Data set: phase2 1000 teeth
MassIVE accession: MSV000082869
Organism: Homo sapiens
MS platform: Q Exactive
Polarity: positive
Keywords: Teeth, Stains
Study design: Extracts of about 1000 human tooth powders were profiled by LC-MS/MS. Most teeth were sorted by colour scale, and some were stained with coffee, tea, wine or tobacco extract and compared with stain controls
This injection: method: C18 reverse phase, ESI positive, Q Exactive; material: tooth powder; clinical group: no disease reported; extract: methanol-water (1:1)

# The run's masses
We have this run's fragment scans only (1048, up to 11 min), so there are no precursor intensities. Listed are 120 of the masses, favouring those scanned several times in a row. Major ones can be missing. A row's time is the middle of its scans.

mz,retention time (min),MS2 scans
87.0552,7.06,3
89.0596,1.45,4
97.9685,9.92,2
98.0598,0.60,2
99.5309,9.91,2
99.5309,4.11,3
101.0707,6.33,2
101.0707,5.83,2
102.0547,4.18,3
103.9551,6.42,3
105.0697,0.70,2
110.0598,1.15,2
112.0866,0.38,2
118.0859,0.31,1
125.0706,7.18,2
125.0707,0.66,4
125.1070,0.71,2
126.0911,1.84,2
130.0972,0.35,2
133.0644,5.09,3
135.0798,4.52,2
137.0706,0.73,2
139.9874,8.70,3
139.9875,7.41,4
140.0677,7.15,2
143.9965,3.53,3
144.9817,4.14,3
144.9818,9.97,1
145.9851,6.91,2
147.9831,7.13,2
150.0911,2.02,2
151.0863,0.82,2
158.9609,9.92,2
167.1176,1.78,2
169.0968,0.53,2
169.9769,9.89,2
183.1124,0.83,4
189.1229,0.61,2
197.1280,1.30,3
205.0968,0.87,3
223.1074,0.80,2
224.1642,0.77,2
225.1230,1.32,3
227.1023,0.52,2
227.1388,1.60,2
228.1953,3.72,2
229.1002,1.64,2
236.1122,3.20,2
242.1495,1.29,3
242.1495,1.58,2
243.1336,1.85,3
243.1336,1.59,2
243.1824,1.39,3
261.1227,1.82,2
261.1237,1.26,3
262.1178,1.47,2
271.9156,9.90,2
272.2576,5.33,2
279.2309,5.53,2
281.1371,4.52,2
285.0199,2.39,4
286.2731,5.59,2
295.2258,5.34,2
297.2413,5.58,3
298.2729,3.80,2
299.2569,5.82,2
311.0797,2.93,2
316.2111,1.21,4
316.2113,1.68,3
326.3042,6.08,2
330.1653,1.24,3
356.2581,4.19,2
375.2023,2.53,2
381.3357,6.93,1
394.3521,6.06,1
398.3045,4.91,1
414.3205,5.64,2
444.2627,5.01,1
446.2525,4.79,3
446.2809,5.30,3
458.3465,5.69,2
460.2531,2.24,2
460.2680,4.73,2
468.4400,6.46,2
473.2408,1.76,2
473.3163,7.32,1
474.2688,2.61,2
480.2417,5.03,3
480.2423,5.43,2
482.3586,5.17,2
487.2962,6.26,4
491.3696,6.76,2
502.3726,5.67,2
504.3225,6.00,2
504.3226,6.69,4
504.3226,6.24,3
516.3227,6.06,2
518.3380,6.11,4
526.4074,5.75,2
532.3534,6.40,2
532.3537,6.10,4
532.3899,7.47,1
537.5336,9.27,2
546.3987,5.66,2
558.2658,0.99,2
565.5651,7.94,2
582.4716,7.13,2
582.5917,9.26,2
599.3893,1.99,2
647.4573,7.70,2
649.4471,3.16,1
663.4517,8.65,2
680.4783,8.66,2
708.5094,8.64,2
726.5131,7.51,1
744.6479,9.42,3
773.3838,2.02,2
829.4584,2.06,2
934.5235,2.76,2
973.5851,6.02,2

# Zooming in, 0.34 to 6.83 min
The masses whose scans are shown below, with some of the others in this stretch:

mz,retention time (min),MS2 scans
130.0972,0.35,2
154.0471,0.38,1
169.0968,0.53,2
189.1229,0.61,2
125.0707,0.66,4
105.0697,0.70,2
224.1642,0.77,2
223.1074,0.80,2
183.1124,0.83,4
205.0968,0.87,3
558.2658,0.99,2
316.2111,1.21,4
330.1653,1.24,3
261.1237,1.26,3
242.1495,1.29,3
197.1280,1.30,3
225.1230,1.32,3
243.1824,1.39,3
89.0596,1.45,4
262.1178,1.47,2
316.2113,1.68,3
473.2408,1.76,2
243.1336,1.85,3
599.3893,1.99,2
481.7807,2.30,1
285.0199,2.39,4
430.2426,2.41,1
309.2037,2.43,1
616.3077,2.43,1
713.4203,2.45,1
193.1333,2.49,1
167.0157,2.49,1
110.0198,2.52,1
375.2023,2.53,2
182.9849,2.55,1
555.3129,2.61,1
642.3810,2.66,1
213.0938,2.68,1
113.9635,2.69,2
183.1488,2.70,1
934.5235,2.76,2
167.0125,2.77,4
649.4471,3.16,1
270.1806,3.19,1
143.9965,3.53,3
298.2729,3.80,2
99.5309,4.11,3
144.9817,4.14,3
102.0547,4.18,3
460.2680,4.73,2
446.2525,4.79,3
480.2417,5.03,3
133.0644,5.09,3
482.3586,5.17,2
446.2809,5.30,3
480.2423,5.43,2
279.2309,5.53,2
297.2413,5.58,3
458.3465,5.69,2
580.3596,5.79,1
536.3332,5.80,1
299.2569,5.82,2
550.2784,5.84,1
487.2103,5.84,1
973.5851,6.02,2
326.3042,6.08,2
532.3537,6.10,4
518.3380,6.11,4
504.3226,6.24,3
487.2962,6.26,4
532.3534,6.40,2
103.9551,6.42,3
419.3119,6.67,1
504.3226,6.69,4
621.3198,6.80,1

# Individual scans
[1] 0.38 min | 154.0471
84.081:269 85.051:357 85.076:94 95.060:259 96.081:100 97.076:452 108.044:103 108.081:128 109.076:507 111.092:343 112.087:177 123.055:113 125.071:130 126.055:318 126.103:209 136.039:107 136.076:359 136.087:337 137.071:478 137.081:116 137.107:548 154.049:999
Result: Tentative composition C7H8NO3+.

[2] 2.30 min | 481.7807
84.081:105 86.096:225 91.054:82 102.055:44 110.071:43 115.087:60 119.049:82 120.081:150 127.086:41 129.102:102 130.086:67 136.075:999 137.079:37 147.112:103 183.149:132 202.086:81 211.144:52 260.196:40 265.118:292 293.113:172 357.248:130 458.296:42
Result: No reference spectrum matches. No formula scored well. Fragments with one fitting formula: 147.112 C6H15N2O2+, 136.075 C8H10NO+, 129.102 C6H13N2O+, 120.081 C8H10N+, 115.087 C5H11N2O+, 91.054 C7H7+, 86.096 C5H12N+, 84.081 C5H10N+.

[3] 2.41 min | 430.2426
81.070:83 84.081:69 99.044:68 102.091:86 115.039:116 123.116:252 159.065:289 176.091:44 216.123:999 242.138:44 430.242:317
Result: Likely COC(=O)CCC(=O)OCCN1C(C)(C)CC(OC(=O)CCC(=O)OC)CC1(C)C (C21H35NO8, [M+H]+). Estimated probability 0.78.
Peak formulas, by exact mass:
- 430.242 = precursor
- 242.138 = C12H20NO4+
- 216.123 = C10H18NO4+
- 176.091 = C7H14NO4+
- 159.065 = C7H11O4+
- 123.116 = C9H15+
- 115.039 = C5H7O3+
- 102.091 = C5H12NO+
- 99.044 = C5H7O2+
- 84.081 = C5H10N+ tetrahydropyridinium (piperidine type)
- 81.070 = C6H9+
Ranked candidates for C21H35NO8 [M+H]+:
- COC(=O)CCC(=O)OCCN1C(C)(C)CC(OC(=O)CCC(=O)OC)CC1(C)C: 78%
- something else: 22%

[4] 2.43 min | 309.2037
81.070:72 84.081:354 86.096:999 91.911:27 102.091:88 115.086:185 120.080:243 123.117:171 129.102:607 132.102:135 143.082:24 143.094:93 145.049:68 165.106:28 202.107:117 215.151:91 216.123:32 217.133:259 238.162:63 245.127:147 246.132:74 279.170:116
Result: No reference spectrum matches. No formula scored well. Fragments with one fitting formula: 132.102 C6H14NO2+, 129.102 C6H13N2O+, 123.117 C9H15+, 120.080 C8H10N+, 115.086 C5H11N2O+, 102.091 C5H12NO+, 86.096 C5H12N+, 84.081 C5H10N+, 81.070 C6H9+.

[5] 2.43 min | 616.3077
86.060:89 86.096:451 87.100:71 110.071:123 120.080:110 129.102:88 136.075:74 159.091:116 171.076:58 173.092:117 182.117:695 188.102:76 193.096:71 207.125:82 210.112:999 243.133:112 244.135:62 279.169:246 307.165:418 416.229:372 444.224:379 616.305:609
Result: Tentative composition C29H42N7O8+. Another ion of the same compound would help confirm this. Estimated probability 0.62.
Peak formulas, by exact mass:
- 616.305 = precursor
- 444.224 = C22H30N5O5+
- 279.169 = C15H23N2O3+
- 243.133 = C11H19N2O4+
- 210.112 = C11H16NO3+
- 207.125 = C10H15N4O+
- 193.096 = C10H13N2O2+
- 188.102 = C7H14N3O3+
- 182.117 = C10H16NO2+
- 173.092 = C7H13N2O3+
- 171.076 = C7H11N2O3+
- 159.091 = C10H11N2+
- 136.075 = C8H10NO+
- 129.102 = C6H13N2O+
- 120.080 = C8H10N+
- 110.071 = C5H8N3+
- 86.096 = C5H12N+
- 86.060 = C4H8NO+

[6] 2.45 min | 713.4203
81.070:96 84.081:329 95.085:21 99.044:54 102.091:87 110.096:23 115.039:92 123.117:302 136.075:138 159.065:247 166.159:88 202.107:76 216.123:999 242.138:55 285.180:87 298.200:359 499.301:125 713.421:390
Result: Tentative composition C36H61N2O12+. Estimated probability 0.67.
Peak formulas, by exact mass:
- 713.421 = precursor
- 499.301 = C25H43N2O8+
- 298.200 = C16H28NO4+
- 285.180 = C14H25N2O4+
- 242.138 = C12H20NO4+
- 216.123 = C10H18NO4+
- 202.107 = C9H16NO4+
- 166.159 = C11H20N+
- 159.065 = C7H11O4+
- 136.075 = C8H10NO+
- 123.117 = C9H15+
- 115.039 = C5H7O3+
- 102.091 = C5H12NO+
- 99.044 = C5H7O2+
- 84.081 = C5H10N+
- 81.070 = C6H9+

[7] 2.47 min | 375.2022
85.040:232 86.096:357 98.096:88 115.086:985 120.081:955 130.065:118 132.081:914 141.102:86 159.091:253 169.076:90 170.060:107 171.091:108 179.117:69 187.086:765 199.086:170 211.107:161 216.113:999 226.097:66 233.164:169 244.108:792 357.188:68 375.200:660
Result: Tentatively CC(C)CC(NC(=O)C(Cc1c[nH]c2ccccc12)NC(=O)CN)C(=O)O or a related isomer (C19H26N4O4, [M+H]+). Estimated probability 0.51.
Peak formulas, by exact mass:
- 375.200 = precursor
- 244.108 = C13H14N3O2+
- 233.164 = C14H21N2O+
- 226.097 = C13H12N3O+
- 216.113 = C12H14N3O+
- 211.107 = C10H15N2O3+
- 199.086 = C12H11N2O+
- 187.086 = C11H11N2O+
- 179.117 = C10H15N2O+
- 171.091 = C11H11N2+
- 170.060 = C11H8NO+
- 169.076 = C11H9N2+
- 159.091 = C10H11N2+
- 141.102 = C7H13N2O+
- 132.081 = C9H10N+
- 130.065 = C9H8N+
- 120.081 = C8H10N+
- 115.086 = C5H11N2O+
- 98.096 = C6H12N+
- 86.096 = C5H12N+
- 85.040 = C3H5N2O+

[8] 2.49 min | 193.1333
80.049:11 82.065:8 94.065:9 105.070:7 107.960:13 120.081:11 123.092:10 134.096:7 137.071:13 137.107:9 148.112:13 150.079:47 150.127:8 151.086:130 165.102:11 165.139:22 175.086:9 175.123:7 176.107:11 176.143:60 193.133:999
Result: Likely formula C11H16N2O ([M+H]+, ion C11H17N2O+). Estimated probability 0.86.
Peak formulas, by exact mass:
- 193.133 = precursor
- 176.107 = C11H14NO+ loss of NH3
- 175.123 = C11H15N2+ loss of H2O
- 165.139 = C10H17N2+ loss of CO
- 165.102 = C9H13N2O+ loss of C2H4
- 151.086 = C8H11N2O+ loss of C3H6
- 150.127 = C10H16N+ loss of HNCO
- 150.079 = C8H10N2O+•
- 148.112 = C10H14N+ loss of CH3NO
- 137.107 = C8H13N2+ loss of C3H4O
- 137.071 = C7H9N2O+ loss of C4H8
- 134.096 = C9H12N+ loss of C2H5NO
- 123.092 = C7H11N2+ loss of C4H6O
- 120.081 = C8H10N+ loss of C3H7NO
- 105.070 = C8H9+ loss of C3H8N2O
- 94.065 = C6H8N+ loss of C5H9NO
- 82.065 = C5H8N+
- 80.049 = C5H6N+
Ranked candidates for C11H16N2O [M+H]+:
- Le-pyrrolopyrazine B, CC(C)Cc1ncc2n(c1=O)CCC2: 20%
- 3-propan-2-yl-3,4,6,7-tetrahydro-1H-quinoxalin-2-one, CC(C)C1NC2=CCCC=C2NC1=O: 3%
- something else: 77%

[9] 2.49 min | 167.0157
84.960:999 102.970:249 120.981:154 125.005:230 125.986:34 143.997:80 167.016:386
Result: Reads as inorganic or metal-containing ion. Estimated probability 0.80.

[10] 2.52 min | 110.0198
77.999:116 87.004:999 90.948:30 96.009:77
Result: Reads as inorganic or metal-containing ion. A better scan would help confirm this. Estimated probability 0.90.

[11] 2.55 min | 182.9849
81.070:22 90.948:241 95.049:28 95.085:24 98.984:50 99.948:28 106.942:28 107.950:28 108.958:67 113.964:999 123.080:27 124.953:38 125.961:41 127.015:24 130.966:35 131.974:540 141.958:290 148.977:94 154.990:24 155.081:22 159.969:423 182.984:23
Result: Reads as inorganic or metal-containing ion. Estimated probability 0.80.

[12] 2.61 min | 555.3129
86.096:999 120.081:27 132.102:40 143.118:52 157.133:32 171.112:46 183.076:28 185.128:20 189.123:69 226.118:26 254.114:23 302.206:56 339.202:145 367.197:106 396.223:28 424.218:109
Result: Likely formula C25H42N6O8 ([M+H]+, ion C25H43N6O8+). Estimated probability 0.74.
Peak formulas, by exact mass:
- 424.218 = C19H30N5O6+
- 367.197 = C17H27N4O5+
- 302.206 = C14H28N3O4+
- 189.123 = C8H17N2O3+
- 171.112 = C8H15N2O2+
- 143.118 = C7H15N2O+
- 86.096 = C5H12N+

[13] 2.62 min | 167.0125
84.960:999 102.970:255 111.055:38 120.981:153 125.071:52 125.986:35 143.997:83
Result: Reads as inorganic or metal-containing ion. Estimated probability 0.80.

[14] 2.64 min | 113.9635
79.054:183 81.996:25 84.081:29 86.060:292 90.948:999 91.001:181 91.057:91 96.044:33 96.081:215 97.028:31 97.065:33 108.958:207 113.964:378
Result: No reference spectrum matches. No formula scored well.

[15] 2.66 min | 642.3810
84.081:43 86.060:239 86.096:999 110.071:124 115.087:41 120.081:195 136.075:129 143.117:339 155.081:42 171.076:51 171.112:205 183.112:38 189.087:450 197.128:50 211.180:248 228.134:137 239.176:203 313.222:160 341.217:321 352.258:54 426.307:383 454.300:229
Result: Likely formula C29H51N7O9 ([M+H]+, ion C29H52N7O9+). Estimated probability 0.77.
Peak formulas, by exact mass:
- 352.258 = C19H34N3O3+
- 313.222 = C15H29N4O3+
- 239.176 = C13H23N2O2+
- 228.134 = C10H18N3O3+
- 211.180 = C12H23N2O+
- 197.128 = C10H17N2O2+
- 189.087 = C7H13N2O4+
- 171.112 = C8H15N2O2+
- 171.076 = C7H11N2O3+
- 155.081 = C7H11N2O2+
- 143.117 = C7H15N2O+
- 136.075 = C8H10NO+
- 120.081 = C8H10N+
- 115.087 = C5H11N2O+
- 110.071 = C5H8N3+
- 86.096 = C5H12N+
- 86.060 = C4H8NO+
- 84.081 = C5H10N+

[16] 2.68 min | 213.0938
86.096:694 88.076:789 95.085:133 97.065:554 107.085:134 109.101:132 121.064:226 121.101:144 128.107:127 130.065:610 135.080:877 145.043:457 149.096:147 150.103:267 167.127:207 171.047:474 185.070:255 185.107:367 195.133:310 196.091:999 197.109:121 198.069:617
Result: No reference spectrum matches. No formula scored well. Mass differences fit C3H6 to 171.047. Fragments with one fitting formula: 121.101 C9H13+, 109.101 C8H13+, 107.085 C8H11+, 97.065 C6H9O+, 95.085 C7H11+, 88.076 C4H10NO+.

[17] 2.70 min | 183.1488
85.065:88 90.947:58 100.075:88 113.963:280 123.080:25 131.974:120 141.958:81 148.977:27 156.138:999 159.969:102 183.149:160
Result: Likely formula C10H18N2O ([M+H]+, ion C10H19N2O+). Estimated probability 0.89.
Peak formulas, by exact mass:
- 183.149 = precursor
- 156.138 = C9H18NO+ loss of HCN
- 100.075 = C5H10NO+ loss of C5H9N
- 85.065 = C5H9O+ loss of C5H10N2

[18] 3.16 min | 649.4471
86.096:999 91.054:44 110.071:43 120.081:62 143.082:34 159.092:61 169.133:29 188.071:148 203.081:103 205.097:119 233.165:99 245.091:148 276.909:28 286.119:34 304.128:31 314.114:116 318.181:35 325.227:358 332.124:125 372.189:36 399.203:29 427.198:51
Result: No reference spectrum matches. No formula scored well. Fragments with one fitting formula: 159.092 C10H11N2+, 120.081 C8H10N+, 86.096 C5H12N+.

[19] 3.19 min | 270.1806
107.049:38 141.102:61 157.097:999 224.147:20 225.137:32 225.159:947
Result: Likely formula C13H23N3O3 ([M+H]+, ion C13H24N3O3+). Estimated probability 0.87.
Peak formulas, by exact mass:
- 225.159 = C12H21N2O2+ loss of CH3NO
- 157.097 = C7H13N2O2+
- 141.102 = C7H13N2O+

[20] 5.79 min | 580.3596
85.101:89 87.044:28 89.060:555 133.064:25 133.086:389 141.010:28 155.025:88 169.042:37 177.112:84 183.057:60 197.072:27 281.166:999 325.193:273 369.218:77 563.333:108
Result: Likely formula C29H51ClO8 ([M+NH4]+, ion C29H55ClNO8+). Estimated probability 0.79.
Peak formulas, by exact mass:
- 563.333 = C29H52ClO8+ loss of NH3
- 281.166 = C17H26ClO+
- 183.057 = C10H12ClO+
- 155.025 = C8H8ClO+
- 85.101 = C6H13+
Ranked candidates for C29H51ClO8 [M+NH4]+:
- CCCCCCCCCc1ccc(OCCOCCOCCOCCOCCOCCOCCO)c(Cl)c1 (in silico): 16%
- something else: 84%

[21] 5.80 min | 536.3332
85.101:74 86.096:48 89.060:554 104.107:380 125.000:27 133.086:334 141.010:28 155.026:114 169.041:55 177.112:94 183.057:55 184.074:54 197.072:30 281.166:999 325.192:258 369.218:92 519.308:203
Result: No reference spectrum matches. No formula scored well. Mass differences fit NH3 to 519.308. Fragments with one fitting formula: 133.086 C6H13O3+, 104.107 C5H14NO+, 89.060 C4H9O2+, 85.101 C6H13+.

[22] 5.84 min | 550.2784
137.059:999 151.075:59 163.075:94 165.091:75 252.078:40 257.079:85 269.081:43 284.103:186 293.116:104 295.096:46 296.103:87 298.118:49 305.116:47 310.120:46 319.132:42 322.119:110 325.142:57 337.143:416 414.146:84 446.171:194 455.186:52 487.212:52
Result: Tentative composition C32H40NO7+. Estimated probability 0.77.
Peak formulas, by exact mass:
- 487.212 = C30H31O6+
- 455.186 = C29H27O5+
- 446.171 = C27H26O6+•
- 337.143 = C21H21O4+
- 325.142 = C20H21O4+
- 322.119 = C20H18O4+•
- 319.132 = C21H19O3+
- 305.116 = C20H17O3+
- 295.096 = C18H15O4+
- 293.116 = C19H17O3+
- 284.103 = C17H16O4+•
- 269.081 = C16H13O4+
- 257.079 = C15H13O4+
- 165.091 = C10H13O2+
- 163.075 = C10H11O2+
- 151.075 = C9H11O2+
- 137.059 = C8H9O2+

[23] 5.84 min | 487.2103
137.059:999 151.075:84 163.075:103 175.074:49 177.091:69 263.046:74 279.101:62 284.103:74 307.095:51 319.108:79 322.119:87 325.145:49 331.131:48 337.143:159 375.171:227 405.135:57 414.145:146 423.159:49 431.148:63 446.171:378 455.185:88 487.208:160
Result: Tentative composition C30H31O6+. Estimated probability 0.78.
Peak formulas, by exact mass:
- 487.208 = precursor
- 455.185 = C29H27O5+ loss of CH4O
- 446.171 = C27H26O6+•
- 431.148 = C26H23O6+ loss of C4H8
- 423.159 = C28H23O4+
- 414.145 = C26H22O5+•
- 337.143 = C21H21O4+
- 331.131 = C22H19O3+
- 307.095 = C19H15O4+
- 279.101 = C18H15O3+
- 177.091 = C11H13O2+
- 175.074 = C11H11O2+
- 163.075 = C10H11O2+
- 151.075 = C9H11O2+
- 137.059 = C8H9O2+

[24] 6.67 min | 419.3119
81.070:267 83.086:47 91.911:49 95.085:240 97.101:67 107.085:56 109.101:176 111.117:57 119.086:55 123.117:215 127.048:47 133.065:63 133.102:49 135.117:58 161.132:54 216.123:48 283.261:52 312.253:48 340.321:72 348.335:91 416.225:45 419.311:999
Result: Tentative composition C24H44NaO4+. Another ion of the same compound would help confirm this. Estimated probability 0.74.
Peak formulas, by exact mass:
- 419.311 = precursor
- 161.132 = C12H17+
- 135.117 = C10H15+
- 133.065 = C9H9O+
- 123.117 = C9H15+
- 119.086 = C9H11+
- 111.117 = C8H15+
- 109.101 = C8H13+
- 107.085 = C8H11+
- 97.101 = C7H13+
- 95.085 = C7H11+
- 83.086 = C6H11+
- 81.070 = C6H9+

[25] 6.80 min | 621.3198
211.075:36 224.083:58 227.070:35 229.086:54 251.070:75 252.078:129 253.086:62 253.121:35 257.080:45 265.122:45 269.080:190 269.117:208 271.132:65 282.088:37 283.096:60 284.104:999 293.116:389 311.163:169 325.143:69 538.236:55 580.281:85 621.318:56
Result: Tentative composition C40H45O6+. Estimated probability 0.51.
Peak formulas, by exact mass:
- 621.318 = precursor
- 325.143 = C20H21O4+
- 311.163 = C20H23O3+
- 293.116 = C19H17O3+
- 284.104 = C17H16O4+•
- 283.096 = C17H15O4+
- 271.132 = C17H19O3+
- 269.117 = C17H17O3+
- 269.080 = C16H13O4+
- 265.122 = C18H17O2+
- 257.080 = C15H13O4+
- 253.086 = C16H13O3+
- 252.078 = C16H12O3+•
- 251.070 = C16H11O3+
- 229.086 = C14H13O3+

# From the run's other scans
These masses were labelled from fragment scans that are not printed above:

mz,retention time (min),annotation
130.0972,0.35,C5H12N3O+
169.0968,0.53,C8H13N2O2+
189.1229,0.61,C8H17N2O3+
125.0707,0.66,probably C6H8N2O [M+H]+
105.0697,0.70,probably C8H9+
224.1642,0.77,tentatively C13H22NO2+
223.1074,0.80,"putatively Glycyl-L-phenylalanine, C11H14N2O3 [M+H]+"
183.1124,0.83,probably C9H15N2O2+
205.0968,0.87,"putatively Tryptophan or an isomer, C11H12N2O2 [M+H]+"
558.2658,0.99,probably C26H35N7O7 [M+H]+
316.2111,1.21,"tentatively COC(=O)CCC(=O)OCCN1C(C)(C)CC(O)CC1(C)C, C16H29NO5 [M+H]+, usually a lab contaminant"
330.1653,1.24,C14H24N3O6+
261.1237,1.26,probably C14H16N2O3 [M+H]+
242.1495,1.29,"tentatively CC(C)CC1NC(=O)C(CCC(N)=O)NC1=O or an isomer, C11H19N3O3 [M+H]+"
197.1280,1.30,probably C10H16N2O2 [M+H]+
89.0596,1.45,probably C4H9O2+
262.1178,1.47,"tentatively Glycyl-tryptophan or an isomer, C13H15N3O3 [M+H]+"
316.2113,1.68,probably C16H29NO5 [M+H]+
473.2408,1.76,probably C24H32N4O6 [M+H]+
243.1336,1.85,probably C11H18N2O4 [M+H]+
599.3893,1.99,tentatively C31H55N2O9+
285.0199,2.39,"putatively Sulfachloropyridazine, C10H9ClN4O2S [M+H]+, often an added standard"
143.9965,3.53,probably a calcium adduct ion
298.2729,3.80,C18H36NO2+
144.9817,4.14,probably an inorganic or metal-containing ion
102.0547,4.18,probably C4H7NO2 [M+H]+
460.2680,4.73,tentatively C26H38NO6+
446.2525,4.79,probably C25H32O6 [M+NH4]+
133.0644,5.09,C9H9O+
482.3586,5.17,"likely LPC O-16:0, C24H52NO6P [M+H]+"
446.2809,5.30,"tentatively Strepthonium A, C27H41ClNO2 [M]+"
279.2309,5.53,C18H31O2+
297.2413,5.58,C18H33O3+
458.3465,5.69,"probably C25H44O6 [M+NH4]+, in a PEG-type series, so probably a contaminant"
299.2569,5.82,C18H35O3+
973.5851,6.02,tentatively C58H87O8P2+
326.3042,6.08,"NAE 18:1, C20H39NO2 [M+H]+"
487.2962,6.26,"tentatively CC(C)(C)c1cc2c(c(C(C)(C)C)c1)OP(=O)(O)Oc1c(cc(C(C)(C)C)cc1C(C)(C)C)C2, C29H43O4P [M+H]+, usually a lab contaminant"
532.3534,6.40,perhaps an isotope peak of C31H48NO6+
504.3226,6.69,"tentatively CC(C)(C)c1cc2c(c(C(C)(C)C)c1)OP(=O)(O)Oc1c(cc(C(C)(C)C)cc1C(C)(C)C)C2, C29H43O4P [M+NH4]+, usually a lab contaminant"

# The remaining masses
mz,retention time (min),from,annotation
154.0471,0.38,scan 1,tentatively C7H8NO3+
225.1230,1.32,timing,probably [M+H-NH3]+ of the molecule that gives 242.1495 (tentatively CC(C)CC1NC(=O)C(CCC(N)=O)NC1=O or an isomer)
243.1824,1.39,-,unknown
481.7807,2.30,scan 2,unknown
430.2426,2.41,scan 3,"likely COC(=O)CCC(=O)OCCN1C(C)(C)CC(OC(=O)CCC(=O)OC)CC1(C)C, C21H35NO8 [M+H]+, usually a lab contaminant"
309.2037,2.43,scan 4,unknown
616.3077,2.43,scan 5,tentatively C29H42N7O8+
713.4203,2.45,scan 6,tentatively C36H61N2O12+
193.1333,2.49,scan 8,probably C11H16N2O [M+H]+
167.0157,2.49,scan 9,probably an inorganic or metal-containing ion
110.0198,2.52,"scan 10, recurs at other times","probably an inorganic or metal-containing ion (perhaps background, or a peak's tail)"
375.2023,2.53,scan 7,"tentatively CC(C)CC(NC(=O)C(Cc1c[nH]c2ccccc12)NC(=O)CN)C(=O)O or an isomer, C19H26N4O4 [M+H]+"
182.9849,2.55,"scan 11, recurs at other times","probably an inorganic or metal-containing ion (perhaps background, or a peak's tail)"
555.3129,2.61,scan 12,probably C25H42N6O8 [M+H]+
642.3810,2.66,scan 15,probably C29H51N7O9 [M+H]+
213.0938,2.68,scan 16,unknown
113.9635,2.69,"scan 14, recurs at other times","unknown (perhaps background, or a peak's tail)"
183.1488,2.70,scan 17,probably C10H18N2O [M+H]+
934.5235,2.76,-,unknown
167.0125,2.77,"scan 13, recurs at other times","probably an inorganic or metal-containing ion (perhaps background, or a peak's tail)"
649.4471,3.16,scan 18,unknown
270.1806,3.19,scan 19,probably C13H23N3O3 [M+H]+
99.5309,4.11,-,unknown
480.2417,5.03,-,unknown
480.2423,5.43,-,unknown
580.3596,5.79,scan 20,"probably C29H51ClO8 [M+NH4]+, in a PEG-type series, so probably a contaminant"
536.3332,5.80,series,"likely a PEG-type polymer or detergent, in a series with steps of C2H4O"
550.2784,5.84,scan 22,tentatively C32H40NO7+
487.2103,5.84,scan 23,tentatively C30H31O6+
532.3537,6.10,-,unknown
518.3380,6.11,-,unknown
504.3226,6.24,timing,"probably [M+NH4]+ of the molecule that gives 487.2962 (C29H43O4P), usually a lab contaminant"
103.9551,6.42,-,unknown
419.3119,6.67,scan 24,tentatively C24H44NaO4+
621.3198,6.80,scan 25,tentatively C40H45O6+

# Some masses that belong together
- At 1.29 min, 2 masses probably come from one molecule, tentatively CC(C)CC1NC(=O)C(CCC(N)=O)NC1=O or an isomer (C11H19N3O3): 242.1495 [M+H]+ and 225.1230 [M+H-NH3]+.
- At 6.26 min, 2 masses probably come from one molecule, tentatively CC(C)(C)c1cc2c(c(C(C)(C)C)c1)OP(=O)(O)Oc1c(cc(C(C)(C)C)cc1C(C)(C)C)C2 (C29H43O4P), usually a lab contaminant: 487.2962 [M+H]+ and 504.3226 [M+NH4]+.